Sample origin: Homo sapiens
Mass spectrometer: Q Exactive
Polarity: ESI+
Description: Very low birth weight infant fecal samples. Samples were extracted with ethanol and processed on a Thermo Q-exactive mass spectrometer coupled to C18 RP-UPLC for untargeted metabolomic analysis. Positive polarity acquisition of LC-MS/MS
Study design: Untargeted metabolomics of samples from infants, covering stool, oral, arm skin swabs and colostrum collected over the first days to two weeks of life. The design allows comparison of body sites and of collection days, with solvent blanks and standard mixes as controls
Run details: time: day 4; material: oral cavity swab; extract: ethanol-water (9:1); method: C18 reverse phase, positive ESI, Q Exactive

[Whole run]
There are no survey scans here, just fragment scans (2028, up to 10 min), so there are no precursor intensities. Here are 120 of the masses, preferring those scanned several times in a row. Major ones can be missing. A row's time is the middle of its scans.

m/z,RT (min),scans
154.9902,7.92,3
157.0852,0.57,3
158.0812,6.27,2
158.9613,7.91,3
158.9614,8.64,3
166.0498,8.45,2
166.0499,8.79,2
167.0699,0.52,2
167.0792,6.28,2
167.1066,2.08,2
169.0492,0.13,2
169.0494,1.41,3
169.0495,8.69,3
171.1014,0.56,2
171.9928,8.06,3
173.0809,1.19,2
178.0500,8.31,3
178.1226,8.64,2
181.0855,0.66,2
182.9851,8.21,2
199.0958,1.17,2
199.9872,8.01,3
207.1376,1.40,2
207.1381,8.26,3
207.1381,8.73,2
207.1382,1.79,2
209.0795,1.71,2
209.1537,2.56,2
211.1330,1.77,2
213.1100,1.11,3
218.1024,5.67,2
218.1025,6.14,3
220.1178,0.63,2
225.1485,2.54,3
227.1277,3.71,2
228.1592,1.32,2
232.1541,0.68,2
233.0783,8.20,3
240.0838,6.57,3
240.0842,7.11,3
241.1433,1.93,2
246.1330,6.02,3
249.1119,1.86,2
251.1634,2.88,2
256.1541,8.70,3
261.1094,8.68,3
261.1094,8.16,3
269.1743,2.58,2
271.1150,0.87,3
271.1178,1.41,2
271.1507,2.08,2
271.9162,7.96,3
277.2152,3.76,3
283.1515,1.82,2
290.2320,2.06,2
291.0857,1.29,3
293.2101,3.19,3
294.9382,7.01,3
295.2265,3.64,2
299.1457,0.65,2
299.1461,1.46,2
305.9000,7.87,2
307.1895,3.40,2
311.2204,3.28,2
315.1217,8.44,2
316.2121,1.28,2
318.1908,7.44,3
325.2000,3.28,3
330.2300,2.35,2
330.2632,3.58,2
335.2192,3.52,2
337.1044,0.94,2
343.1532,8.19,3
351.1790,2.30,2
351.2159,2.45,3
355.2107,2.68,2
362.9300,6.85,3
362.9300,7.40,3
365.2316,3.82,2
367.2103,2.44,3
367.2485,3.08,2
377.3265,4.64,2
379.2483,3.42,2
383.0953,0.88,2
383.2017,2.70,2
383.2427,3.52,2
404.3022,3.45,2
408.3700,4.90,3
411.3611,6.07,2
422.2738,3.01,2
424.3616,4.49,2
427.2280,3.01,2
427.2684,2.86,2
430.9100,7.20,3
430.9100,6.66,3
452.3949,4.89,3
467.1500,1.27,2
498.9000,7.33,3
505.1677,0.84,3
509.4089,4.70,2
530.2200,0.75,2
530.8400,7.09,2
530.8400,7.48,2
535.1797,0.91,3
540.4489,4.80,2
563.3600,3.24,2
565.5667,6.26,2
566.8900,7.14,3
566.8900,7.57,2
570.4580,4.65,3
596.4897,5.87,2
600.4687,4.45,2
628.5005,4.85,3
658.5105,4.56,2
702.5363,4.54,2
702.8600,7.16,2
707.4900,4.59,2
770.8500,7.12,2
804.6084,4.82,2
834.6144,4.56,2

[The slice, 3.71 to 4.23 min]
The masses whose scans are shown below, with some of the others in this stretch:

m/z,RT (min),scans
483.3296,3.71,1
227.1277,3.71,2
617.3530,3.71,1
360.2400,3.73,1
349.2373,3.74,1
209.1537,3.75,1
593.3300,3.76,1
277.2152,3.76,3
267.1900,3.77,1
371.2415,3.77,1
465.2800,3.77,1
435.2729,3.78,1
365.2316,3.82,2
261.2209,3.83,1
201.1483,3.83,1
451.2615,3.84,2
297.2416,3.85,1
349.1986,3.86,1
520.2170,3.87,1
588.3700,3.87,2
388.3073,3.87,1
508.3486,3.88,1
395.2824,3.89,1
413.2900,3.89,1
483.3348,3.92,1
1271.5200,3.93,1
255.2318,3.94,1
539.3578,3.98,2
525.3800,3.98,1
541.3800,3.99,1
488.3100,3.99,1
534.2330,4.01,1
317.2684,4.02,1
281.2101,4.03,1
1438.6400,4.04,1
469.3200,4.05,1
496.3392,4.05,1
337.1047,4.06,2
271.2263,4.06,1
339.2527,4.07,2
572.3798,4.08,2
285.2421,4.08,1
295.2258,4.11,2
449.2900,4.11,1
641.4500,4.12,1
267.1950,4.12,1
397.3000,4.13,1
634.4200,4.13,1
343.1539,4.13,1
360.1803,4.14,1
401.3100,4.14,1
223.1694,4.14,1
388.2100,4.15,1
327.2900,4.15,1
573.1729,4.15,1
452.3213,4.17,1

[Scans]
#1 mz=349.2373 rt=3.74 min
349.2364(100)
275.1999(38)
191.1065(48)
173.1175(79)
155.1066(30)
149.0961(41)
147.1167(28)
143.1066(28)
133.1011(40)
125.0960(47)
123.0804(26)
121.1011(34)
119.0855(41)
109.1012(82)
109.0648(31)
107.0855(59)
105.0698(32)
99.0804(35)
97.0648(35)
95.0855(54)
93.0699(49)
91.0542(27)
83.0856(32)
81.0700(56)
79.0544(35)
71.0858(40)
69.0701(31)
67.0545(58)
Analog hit: FA 18:3;O2 | [M+H-H2O]+ | delta +56.0262 | +C3H4O. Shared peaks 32, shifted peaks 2. That gives C21H33O4+. The formula is firmer than the structure.
Peak formulas, by exact mass:
- 67.0545 C5H7+
- 69.0701 C5H9+
- 79.0544 C6H7+
- 81.0700 C6H9+
- 83.0856 C6H11+
- 91.0542 C7H7+
- 93.0699 C7H9+
- 95.0855 C7H11+
- 97.0648 C6H9O+
- 105.0698 C8H9+
- 107.0855 C8H11+
- 109.0648 C7H9O+
- 109.1012 C8H13+
- 119.0855 C9H11+
- 133.1011 C10H13+
- 147.1167 C11H15+
- 149.0961 C10H13O+
- 191.1065 C12H15O2+
- 275.1999 C18H27O2+
- 349.2364 C21H33O4+ (precursor)

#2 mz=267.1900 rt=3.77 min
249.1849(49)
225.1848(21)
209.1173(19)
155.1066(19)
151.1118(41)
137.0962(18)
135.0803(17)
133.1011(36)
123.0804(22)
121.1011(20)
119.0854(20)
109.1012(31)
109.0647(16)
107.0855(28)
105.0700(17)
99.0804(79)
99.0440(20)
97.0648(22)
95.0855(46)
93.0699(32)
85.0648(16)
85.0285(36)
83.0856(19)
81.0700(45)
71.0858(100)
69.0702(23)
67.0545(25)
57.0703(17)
Low-mass fragments fit 133.1011 C10H13+, 119.0854 C9H11+, 109.1012 C8H13+, 107.0855 C8H11+, 105.0700 C8H9+, 95.0855 C7H11+, 93.0699 C7H9+, 83.0856 C6H11+, 81.0700 C6H9+, 71.0858 C5H11+, 69.0702 C5H9+, 67.0545 C5H7+, 57.0703 C4H9+.

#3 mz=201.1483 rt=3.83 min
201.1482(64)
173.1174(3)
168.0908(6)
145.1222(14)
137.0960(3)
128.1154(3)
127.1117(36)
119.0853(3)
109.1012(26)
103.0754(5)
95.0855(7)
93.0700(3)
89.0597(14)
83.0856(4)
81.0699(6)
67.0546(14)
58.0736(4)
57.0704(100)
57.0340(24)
Composition C11H21O3+; not identified further. Confidence 1.00.
Peak formulas, by exact mass:
- 57.0340 C3H5O+
- 57.0704 C4H9+
- 67.0546 C5H7+
- 81.0699 C6H9+
- 95.0855 C7H11+
- 103.0754 C5H11O2+
- 109.1012 C8H13+
- 127.1117 C8H15O+
- 145.1222 C8H17O2+
- 201.1482 C11H21O3+ (precursor)

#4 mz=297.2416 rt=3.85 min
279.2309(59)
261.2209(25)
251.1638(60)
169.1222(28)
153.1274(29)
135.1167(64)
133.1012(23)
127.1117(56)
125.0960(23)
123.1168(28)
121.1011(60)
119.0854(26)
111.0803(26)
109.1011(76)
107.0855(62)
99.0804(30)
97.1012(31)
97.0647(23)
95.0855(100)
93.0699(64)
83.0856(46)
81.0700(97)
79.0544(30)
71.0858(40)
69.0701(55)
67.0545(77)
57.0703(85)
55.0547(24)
Ion C18H33O3+, likely [M+H]+ of C18H32O3; structure open. Confidence 0.84.
Peak formulas, by exact mass:
- 55.0547 C4H7+
- 57.0703 C4H9+
- 67.0545 C5H7+
- 69.0701 C5H9+
- 71.0858 C5H11+
- 79.0544 C6H7+
- 81.0700 C6H9+
- 83.0856 C6H11+
- 93.0699 C7H9+
- 95.0855 C7H11+
- 97.0647 C6H9O+
- 97.1012 C7H13+
- 99.0804 C6H11O+
- 107.0855 C8H11+
- 109.1011 C8H13+
- 111.0803 C7H11O+
- 119.0854 C9H11+
- 123.1168 C9H15+
- 127.1117 C8H15O+
- 133.1012 C10H13+
- 135.1167 C10H15+
- 153.1274 C10H17O+
- 169.1222 C10H17O2+
- 261.2209 C18H29O+
- 279.2309 C18H31O2+

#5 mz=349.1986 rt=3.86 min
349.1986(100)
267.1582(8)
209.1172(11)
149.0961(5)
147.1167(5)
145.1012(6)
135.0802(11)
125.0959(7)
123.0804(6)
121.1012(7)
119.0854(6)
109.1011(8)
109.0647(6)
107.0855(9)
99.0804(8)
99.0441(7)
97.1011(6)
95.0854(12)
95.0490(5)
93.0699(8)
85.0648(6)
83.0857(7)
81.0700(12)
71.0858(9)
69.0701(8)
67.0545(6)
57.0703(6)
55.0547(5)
Composition C20H29O5+; not identified further. Confidence 0.99.
Peak formulas, by exact mass:
- 55.0547 C4H7+
- 57.0703 C4H9+
- 67.0545 C5H7+
- 69.0701 C5H9+
- 71.0858 C5H11+
- 81.0700 C6H9+
- 83.0857 C6H11+
- 85.0648 C5H9O+
- 93.0699 C7H9+
- 95.0490 C6H7O+
- 95.0854 C7H11+
- 97.1011 C7H13+
- 99.0441 C5H7O2+
- 99.0804 C6H11O+
- 107.0855 C8H11+
- 109.0647 C7H9O+
- 109.1011 C8H13+
- 119.0854 C9H11+
- 145.1012 C11H13+
- 147.1167 C11H15+
- 149.0961 C10H13O+
- 209.1172 C12H17O3+
- 267.1582 C15H23O4+
- 349.1986 C20H29O5+ (precursor)

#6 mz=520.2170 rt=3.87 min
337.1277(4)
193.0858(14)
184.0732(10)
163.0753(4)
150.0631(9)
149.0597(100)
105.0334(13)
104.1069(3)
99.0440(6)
Ion C26H34NO10+, likely [M+NH4]+ of C26H30O10; structure open. Confidence 0.97.
Ranked candidates for C26H30O10 [M+NH4]+:
- O=C(CCC(=O)OCCOCCOC(=O)c1ccccc1)OCCOCCOC(=O)c1ccccc1 (in silico), p=23%
- something else, p=77%
Peak formulas, by exact mass:
- 99.0440 C5H7O2+
- 105.0334 C7H5O+
- 149.0597 C9H9O2+
- 193.0858 C11H13O3+

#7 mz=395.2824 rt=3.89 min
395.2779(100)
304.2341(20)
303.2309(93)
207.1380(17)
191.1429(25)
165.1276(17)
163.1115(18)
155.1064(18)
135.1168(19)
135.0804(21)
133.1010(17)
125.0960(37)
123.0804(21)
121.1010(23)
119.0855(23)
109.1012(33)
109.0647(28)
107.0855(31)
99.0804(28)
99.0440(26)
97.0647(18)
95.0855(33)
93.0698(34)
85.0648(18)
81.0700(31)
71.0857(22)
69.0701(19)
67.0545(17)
Composition C23H39O5+; not identified further. Confidence 0.95.
Peak formulas, by exact mass:
- 67.0545 C5H7+
- 69.0701 C5H9+
- 71.0857 C5H11+
- 81.0700 C6H9+
- 85.0648 C5H9O+
- 93.0698 C7H9+
- 95.0855 C7H11+
- 97.0647 C6H9O+
- 99.0440 C5H7O2+
- 99.0804 C6H11O+
- 107.0855 C8H11+
- 109.0647 C7H9O+
- 109.1012 C8H13+
- 119.0855 C9H11+
- 133.1010 C10H13+
- 135.1168 C10H15+
- 155.1064 C9H15O2+
- 163.1115 C11H15O+
- 165.1276 C11H17O+
- 191.1429 C13H19O+
- 207.1380 C13H19O2+
- 303.2309 C20H31O2+
- 395.2779 C23H39O5+ (precursor)

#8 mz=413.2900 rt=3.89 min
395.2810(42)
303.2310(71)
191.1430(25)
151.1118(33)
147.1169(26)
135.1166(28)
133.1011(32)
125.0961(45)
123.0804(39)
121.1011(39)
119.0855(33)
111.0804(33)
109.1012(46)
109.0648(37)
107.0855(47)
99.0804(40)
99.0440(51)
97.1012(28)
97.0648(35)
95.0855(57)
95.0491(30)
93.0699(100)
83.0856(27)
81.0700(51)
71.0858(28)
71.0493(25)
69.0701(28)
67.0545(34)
Ion C23H41O6+, likely [M+H]+ of C23H40O6; structure open. Confidence 0.72.
Peak formulas, by exact mass:
- 67.0545 C5H7+
- 69.0701 C5H9+
- 71.0493 C4H7O+
- 71.0858 C5H11+
- 81.0700 C6H9+
- 83.0856 C6H11+
- 93.0699 C7H9+
- 95.0491 C6H7O+
- 95.0855 C7H11+
- 97.0648 C6H9O+
- 97.1012 C7H13+
- 99.0440 C5H7O2+
- 99.0804 C6H11O+
- 107.0855 C8H11+
- 109.0648 C7H9O+
- 109.1012 C8H13+
- 111.0804 C7H11O+
- 119.0855 C9H11+
- 133.1011 C10H13+
- 135.1166 C10H15+
- 147.1169 C11H15+
- 151.1118 C10H15O+
- 191.1430 C13H19O+
- 303.2310 C20H31O2+
- 395.2810 C23H39O5+

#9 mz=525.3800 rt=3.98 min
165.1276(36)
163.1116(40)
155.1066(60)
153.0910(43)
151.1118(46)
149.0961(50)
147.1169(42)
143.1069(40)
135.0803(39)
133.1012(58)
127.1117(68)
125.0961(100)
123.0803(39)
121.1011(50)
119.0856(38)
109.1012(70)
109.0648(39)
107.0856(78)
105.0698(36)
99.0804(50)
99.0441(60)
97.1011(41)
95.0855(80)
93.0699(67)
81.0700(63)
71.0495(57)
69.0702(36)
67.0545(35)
Ion C30H53O7+, likely [M+H]+ of C30H52O7; structure open. Confidence 0.91.
Peak formulas, by exact mass:
- 67.0545 C5H7+
- 69.0702 C5H9+
- 71.0495 C4H7O+
- 81.0700 C6H9+
- 93.0699 C7H9+
- 95.0855 C7H11+
- 97.1011 C7H13+
- 99.0441 C5H7O2+
- 99.0804 C6H11O+
- 105.0698 C8H9+
- 107.0856 C8H11+
- 109.0648 C7H9O+
- 109.1012 C8H13+
- 119.0856 C9H11+
- 127.1117 C8H15O+
- 133.1012 C10H13+
- 143.1069 C8H15O2+
- 147.1169 C11H15+
- 149.0961 C10H13O+
- 151.1118 C10H15O+
- 153.0910 C9H13O2+
- 155.1066 C9H15O2+
- 163.1116 C11H15O+
- 165.1276 C11H17O+

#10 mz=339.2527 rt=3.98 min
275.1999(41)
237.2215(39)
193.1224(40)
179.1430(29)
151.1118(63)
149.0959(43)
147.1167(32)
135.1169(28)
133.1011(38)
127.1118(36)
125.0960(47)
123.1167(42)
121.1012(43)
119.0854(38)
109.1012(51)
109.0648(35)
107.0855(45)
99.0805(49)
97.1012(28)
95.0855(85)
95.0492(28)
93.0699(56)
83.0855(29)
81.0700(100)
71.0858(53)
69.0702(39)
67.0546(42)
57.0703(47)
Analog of FA 18:3;O; mass difference +44.0262, +C2H4O. (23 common, 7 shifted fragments) So [M+H]+ of C20H34O4. Treat the relationship as a lead only.
Peak formulas, by exact mass:
- 57.0703 C4H9+
- 67.0546 C5H7+
- 69.0702 C5H9+
- 71.0858 C5H11+
- 81.0700 C6H9+
- 83.0855 C6H11+
- 93.0699 C7H9+
- 95.0492 C6H7O+
- 95.0855 C7H11+
- 97.1012 C7H13+
- 99.0805 C6H11O+
- 107.0855 C8H11+
- 109.1012 C8H13+
- 119.0854 C9H11+
- 123.1167 C9H15+
- 127.1118 C8H15O+
- 133.1011 C10H13+
- 135.1169 C10H15+
- 147.1167 C11H15+
- 149.0959 C10H13O+
- 151.1118 C10H15O+
- 179.1430 C12H19O+

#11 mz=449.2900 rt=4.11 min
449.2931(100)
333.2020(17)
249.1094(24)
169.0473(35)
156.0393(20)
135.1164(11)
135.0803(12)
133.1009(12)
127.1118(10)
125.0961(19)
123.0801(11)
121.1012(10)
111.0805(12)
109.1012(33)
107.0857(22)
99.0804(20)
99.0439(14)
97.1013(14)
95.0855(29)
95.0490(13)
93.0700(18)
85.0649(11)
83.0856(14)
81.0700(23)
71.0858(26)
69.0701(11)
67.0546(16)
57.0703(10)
Low-mass fragments fit 135.1164 C10H15+, 133.1009 C10H13+, 109.1012 C8H13+, 107.0857 C8H11+, 97.1013 C7H13+, 95.0855 C7H11+, 93.0700 C7H9+, 83.0856 C6H11+, 81.0700 C6H9+, 71.0858 C5H11+, 69.0701 C5H9+, 67.0546 C5H7+, 57.0703 C4H9+.

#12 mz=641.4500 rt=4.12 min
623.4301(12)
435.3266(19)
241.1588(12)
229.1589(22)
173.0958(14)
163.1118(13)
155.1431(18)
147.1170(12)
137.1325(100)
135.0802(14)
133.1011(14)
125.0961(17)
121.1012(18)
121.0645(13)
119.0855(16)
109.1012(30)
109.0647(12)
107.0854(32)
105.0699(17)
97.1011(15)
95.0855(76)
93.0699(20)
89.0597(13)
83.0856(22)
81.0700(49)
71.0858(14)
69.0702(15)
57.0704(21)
Low-mass fragments fit 147.1170 C11H15+, 137.1325 C10H17+, 133.1011 C10H13+, 119.0855 C9H11+, 109.1012 C8H13+, 107.0854 C8H11+, 105.0699 C8H9+, 97.1011 C7H13+, 95.0855 C7H11+, 93.0699 C7H9+, 89.0597 C4H9O2+, 83.0856 C6H11+, 81.0700 C6H9+, 71.0858 C5H11+, 69.0702 C5H9+, 57.0704 C4H9+.

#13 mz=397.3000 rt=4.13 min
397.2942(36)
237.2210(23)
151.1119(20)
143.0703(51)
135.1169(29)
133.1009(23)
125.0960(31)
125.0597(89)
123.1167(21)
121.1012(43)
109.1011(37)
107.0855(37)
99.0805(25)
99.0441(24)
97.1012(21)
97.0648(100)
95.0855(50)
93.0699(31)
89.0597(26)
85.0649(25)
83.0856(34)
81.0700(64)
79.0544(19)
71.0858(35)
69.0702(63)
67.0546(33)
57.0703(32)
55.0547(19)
Low-mass fragments fit 151.1119 C10H15O+, 135.1169 C10H15+, 133.1009 C10H13+, 123.1167 C9H15+, 109.1011 C8H13+, 107.0855 C8H11+, 97.1012 C7H13+, 95.0855 C7H11+, 93.0699 C7H9+, 89.0597 C4H9O2+, 83.0856 C6H11+, 81.0700 C6H9+, 79.0544 C6H7+, 71.0858 C5H11+, 69.0702 C5H9+, 67.0546 C5H7+, 57.0703 C4H9+, 55.0547 C4H7+. Often a marker: 89.0597 (polyethylene glycol unit); isomers are possible.

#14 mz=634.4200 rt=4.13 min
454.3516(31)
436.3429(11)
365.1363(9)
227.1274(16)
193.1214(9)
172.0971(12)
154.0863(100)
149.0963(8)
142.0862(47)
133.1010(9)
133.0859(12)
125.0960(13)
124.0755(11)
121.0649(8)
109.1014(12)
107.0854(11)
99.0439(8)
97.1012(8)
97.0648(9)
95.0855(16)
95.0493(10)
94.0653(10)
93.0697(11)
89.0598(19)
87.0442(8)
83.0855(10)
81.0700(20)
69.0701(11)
Low-mass fragments fit 149.0963 C10H13O+, 133.1010 C10H13+, 109.1014 C8H13+, 107.0854 C8H11+, 97.1012 C7H13+, 95.0855 C7H11+, 94.0653 C6H8N+, 93.0697 C7H9+, 89.0598 C4H9O2+, 87.0442 C4H7O2+, 83.0855 C6H11+, 81.0700 C6H9+, 69.0701 C5H9+. Often a marker: 89.0598 (polyethylene glycol unit); isomers are possible.

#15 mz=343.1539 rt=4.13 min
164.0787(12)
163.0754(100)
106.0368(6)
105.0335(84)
[M+H]+ of C20H22O5; best candidate, uncertain: Di(propylene glycol) dibenzoate, CC(COCC(C)OC(=O)c1ccccc1)OC(=O)c1ccccc1. Confidence 0.61.
Ranked candidates for C20H22O5 [M+H]+:
- Di(propylene glycol) dibenzoate, CC(COCC(C)OC(=O)c1ccccc1)OC(=O)c1ccccc1, p=61%
- 2-(2-benzoyloxypropoxy)propyl benzoate, CC(COC(=O)c1ccccc1)OCC(C)OC(=O)c1ccccc1, p=11%
- 3-(3-benzoyloxypropoxy)propyl benzoate, O=C(OCCCOCCCOC(=O)c1ccccc1)c1ccccc1, p=10%
- 2-(1-benzoyloxypropan-2-yloxy)propyl benzoate, CC(COC(=O)c1ccccc1)OC(C)COC(=O)c1ccccc1, p=9%
- something else, p=9%
Peak formulas, by exact mass:
- 105.0335 C7H5O+
- 163.0754 C10H11O2+

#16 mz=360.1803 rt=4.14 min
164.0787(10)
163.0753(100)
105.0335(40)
[M+NH4]+ of C20H22O5; best candidate, uncertain: Di(propylene glycol) dibenzoate, CC(COCC(C)OC(=O)c1ccccc1)OC(=O)c1ccccc1. Confidence 0.63.
Ranked candidates for C20H22O5 [M+NH4]+:
- Di(propylene glycol) dibenzoate, CC(COCC(C)OC(=O)c1ccccc1)OC(=O)c1ccccc1, p=63%
- 2-(2-benzoyloxypropoxy)propyl benzoate, CC(COC(=O)c1ccccc1)OCC(C)OC(=O)c1ccccc1, p=14%
- 2-(1-benzoyloxypropan-2-yloxy)propyl benzoate, CC(COC(=O)c1ccccc1)OC(C)COC(=O)c1ccccc1, p=6%
- 3-(3-benzoyloxypropoxy)propyl benzoate, O=C(OCCCOCCCOC(=O)c1ccccc1)c1ccccc1, p=4%
- something else, p=13%
Peak formulas, by exact mass:
- 105.0335 C7H5O+
- 163.0753 C10H11O2+

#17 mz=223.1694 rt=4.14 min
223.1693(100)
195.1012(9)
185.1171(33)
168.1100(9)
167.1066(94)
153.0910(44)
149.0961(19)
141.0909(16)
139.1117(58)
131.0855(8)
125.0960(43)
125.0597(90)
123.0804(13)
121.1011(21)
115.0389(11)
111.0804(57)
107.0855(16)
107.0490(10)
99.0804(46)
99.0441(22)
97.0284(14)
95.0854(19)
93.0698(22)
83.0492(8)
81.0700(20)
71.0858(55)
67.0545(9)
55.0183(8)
Composition C14H23O2+; not identified further. Confidence 0.99.
Peak formulas, by exact mass:
- 55.0183 C3H3O+
- 67.0545 C5H7+
- 71.0858 C5H11+
- 81.0700 C6H9+
- 83.0492 C5H7O+
- 93.0698 C7H9+
- 95.0854 C7H11+
- 97.0284 C5H5O2+
- 99.0441 C5H7O2+
- 99.0804 C6H11O+
- 107.0490 C7H7O+
- 107.0855 C8H11+
- 111.0804 C7H11O+
- 125.0597 C7H9O2+
- 139.1117 C9H15O+
- 141.0909 C8H13O2+
- 149.0961 C10H13O+
- 153.0910 C9H13O2+
- 167.1066 C10H15O2+
- 223.1693 C14H23O2+ (precursor)

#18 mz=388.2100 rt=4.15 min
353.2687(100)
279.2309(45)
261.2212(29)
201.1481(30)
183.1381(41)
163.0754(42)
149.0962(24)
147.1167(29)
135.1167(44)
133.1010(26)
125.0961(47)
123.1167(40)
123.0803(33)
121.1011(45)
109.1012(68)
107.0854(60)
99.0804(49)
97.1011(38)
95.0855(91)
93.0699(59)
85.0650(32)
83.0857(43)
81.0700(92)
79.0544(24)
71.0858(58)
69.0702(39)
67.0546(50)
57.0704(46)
Composition C22H30NO5+; not identified further. This scan alone may not settle the call. Confidence 0.94.
Peak formulas, by exact mass:
- 57.0704 C4H9+
- 67.0546 C5H7+
- 69.0702 C5H9+
- 71.0858 C5H11+
- 79.0544 C6H7+
- 81.0700 C6H9+
- 83.0857 C6H11+
- 85.0650 C5H9O+
- 93.0699 C7H9+
- 95.0855 C7H11+
- 97.1011 C7H13+
- 99.0804 C6H11O+
- 107.0854 C8H11+
- 109.1012 C8H13+
- 123.1167 C9H15+
- 133.1010 C10H13+
- 135.1167 C10H15+
- 147.1167 C11H15+
- 149.0962 C10H13O+
- 163.0754 C10H11O2+
- 183.1381 C11H19O2+
- 201.1481 C11H21O3+

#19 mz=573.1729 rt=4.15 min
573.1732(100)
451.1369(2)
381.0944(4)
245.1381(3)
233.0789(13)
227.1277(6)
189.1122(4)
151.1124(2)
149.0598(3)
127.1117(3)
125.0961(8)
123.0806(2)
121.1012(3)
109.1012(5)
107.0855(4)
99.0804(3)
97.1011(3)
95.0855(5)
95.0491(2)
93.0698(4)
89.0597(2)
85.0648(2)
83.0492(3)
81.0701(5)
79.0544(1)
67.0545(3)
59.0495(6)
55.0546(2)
Ion C30H30NaO10+, likely [M+Na]+ of C30H30O10; structure open. This scan alone may not settle the call. Confidence 0.75.
Ranked candidates for C30H30O10 [M+Na]+:
- O=C(OCCOCCOC(=O)c1ccccc1C(=O)OCCOCCOC(=O)c1ccccc1)c1ccccc1 (in silico), p=16%
- something else, p=84%
Peak formulas, by exact mass:
- 55.0546 C4H7+
- 59.0495 C3H7O+
- 67.0545 C5H7+
- 79.0544 C6H7+
- 81.0701 C6H9+
- 83.0492 C5H7O+
- 85.0648 C5H9O+
- 89.0597 C4H9O2+
- 93.0698 C7H9+
- 95.0491 C6H7O+
- 95.0855 C7H11+
- 97.1011 C7H13+
- 99.0804 C6H11O+
- 107.0855 C8H11+
- 109.1012 C8H13+
- 127.1117 C8H15O+
- 149.0598 C9H9O2+
- 151.1124 C10H15O+
- 189.1122 C9H17O4+
- 227.1277 C12H19O4+
- 233.0789 C11H14NaO4+
- 245.1381 C12H21O5+
- 381.0944 C19H18NaO7+
- 573.1732 C30H30NaO10+ (precursor)

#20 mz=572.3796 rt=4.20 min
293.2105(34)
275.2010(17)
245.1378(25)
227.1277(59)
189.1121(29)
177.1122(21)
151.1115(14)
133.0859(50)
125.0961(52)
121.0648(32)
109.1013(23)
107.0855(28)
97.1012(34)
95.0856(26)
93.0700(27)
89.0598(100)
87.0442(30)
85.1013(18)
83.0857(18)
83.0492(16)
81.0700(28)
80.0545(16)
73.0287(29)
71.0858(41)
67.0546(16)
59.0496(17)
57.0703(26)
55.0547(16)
Tentative composition C30H54NO9+. This spectrum alone may not be enough to confirm it. Confidence 0.53.
Peak formulas, by exact mass:
- 55.0547 C4H7+
- 57.0703 C4H9+
- 59.0496 C3H7O+
- 67.0546 C5H7+
- 71.0858 C5H11+
- 73.0287 C3H5O2+
- 81.0700 C6H9+
- 83.0492 C5H7O+
- 83.0857 C6H11+
- 85.1013 C6H13+
- 87.0442 C4H7O2+
- 89.0598 C4H9O2+
- 93.0700 C7H9+
- 95.0856 C7H11+
- 97.1012 C7H13+
- 107.0855 C8H11+
- 109.1013 C8H13+
- 121.0648 C8H9O+
- 133.0859 C6H13O3+
- 151.1115 C10H15O+
- 177.1122 C8H17O4+
- 189.1121 C9H17O4+
- 227.1277 C12H19O4+
- 245.1378 C12H21O5+
- 275.2010 C18H27O2+
- 293.2105 C18H29O3+

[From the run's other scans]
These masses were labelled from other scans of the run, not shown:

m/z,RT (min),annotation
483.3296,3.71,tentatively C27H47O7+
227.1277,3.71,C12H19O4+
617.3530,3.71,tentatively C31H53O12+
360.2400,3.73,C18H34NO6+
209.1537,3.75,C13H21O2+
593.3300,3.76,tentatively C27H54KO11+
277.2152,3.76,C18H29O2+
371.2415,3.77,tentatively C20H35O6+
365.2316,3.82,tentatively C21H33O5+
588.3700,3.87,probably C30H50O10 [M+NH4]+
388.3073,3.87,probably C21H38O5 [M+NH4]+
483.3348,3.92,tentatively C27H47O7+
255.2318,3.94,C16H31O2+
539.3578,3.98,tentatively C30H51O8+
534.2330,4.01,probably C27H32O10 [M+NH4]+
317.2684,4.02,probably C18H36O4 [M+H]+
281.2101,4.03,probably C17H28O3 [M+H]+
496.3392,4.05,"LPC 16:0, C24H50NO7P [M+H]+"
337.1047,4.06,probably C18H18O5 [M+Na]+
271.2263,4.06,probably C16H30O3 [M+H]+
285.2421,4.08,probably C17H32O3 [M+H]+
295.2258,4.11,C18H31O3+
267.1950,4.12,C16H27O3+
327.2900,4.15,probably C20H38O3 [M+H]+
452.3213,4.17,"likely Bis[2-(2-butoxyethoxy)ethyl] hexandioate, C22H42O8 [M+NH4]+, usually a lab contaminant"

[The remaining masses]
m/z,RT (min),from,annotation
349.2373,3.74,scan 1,C21H33O4+
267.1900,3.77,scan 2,no label
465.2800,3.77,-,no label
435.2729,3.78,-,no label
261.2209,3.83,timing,probably [M+H-2H2O]+ of the molecule that gives 297.2416 (C18H32O3)
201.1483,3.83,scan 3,C11H21O3+
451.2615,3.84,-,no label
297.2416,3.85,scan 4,probably C18H32O3 [M+H]+
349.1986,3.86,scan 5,C20H29O5+
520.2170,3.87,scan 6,probably C26H30O10 [M+NH4]+
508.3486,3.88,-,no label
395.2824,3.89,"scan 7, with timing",probably [M+H-H2O]+ of the molecule that gives 413.2900 (C23H40O6)
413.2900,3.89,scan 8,probably C23H40O6 [M+H]+
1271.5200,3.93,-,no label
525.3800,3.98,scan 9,probably C30H52O7 [M+H]+
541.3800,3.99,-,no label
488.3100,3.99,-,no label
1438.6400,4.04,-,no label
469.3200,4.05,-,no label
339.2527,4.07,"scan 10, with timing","probably C20H34O4 [M+H]+, though it may just be [M+Na]+ of the molecule that gives 317.2684 (C18H36O4)"
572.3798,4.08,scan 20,tentatively C30H54NO9+
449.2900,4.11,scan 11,no label
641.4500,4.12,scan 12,no label
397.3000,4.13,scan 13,no label
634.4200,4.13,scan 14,no label
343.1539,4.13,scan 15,"tentatively Di(propylene glycol) dibenzoate, C20H22O5 [M+H]+, usually a lab contaminant"
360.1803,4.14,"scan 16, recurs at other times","tentatively Di(propylene glycol) dibenzoate, C20H22O5 [M+NH4]+, usually a lab contaminant (perhaps background, or a peak's tail)"
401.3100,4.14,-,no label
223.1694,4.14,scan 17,C14H23O2+
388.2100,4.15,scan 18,probably C22H30NO5+
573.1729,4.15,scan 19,probably C30H30O10 [M+Na]+

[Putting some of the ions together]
- At 3.85 min, 2 masses probably come from one molecule, C18H32O3: 297.2416 [M+H]+ and 261.2209 [M+H-2H2O]+.
- At 3.89 min, 2 masses probably come from one molecule, C23H40O6: 413.2900 [M+H]+ and 395.2824 [M+H-H2O]+.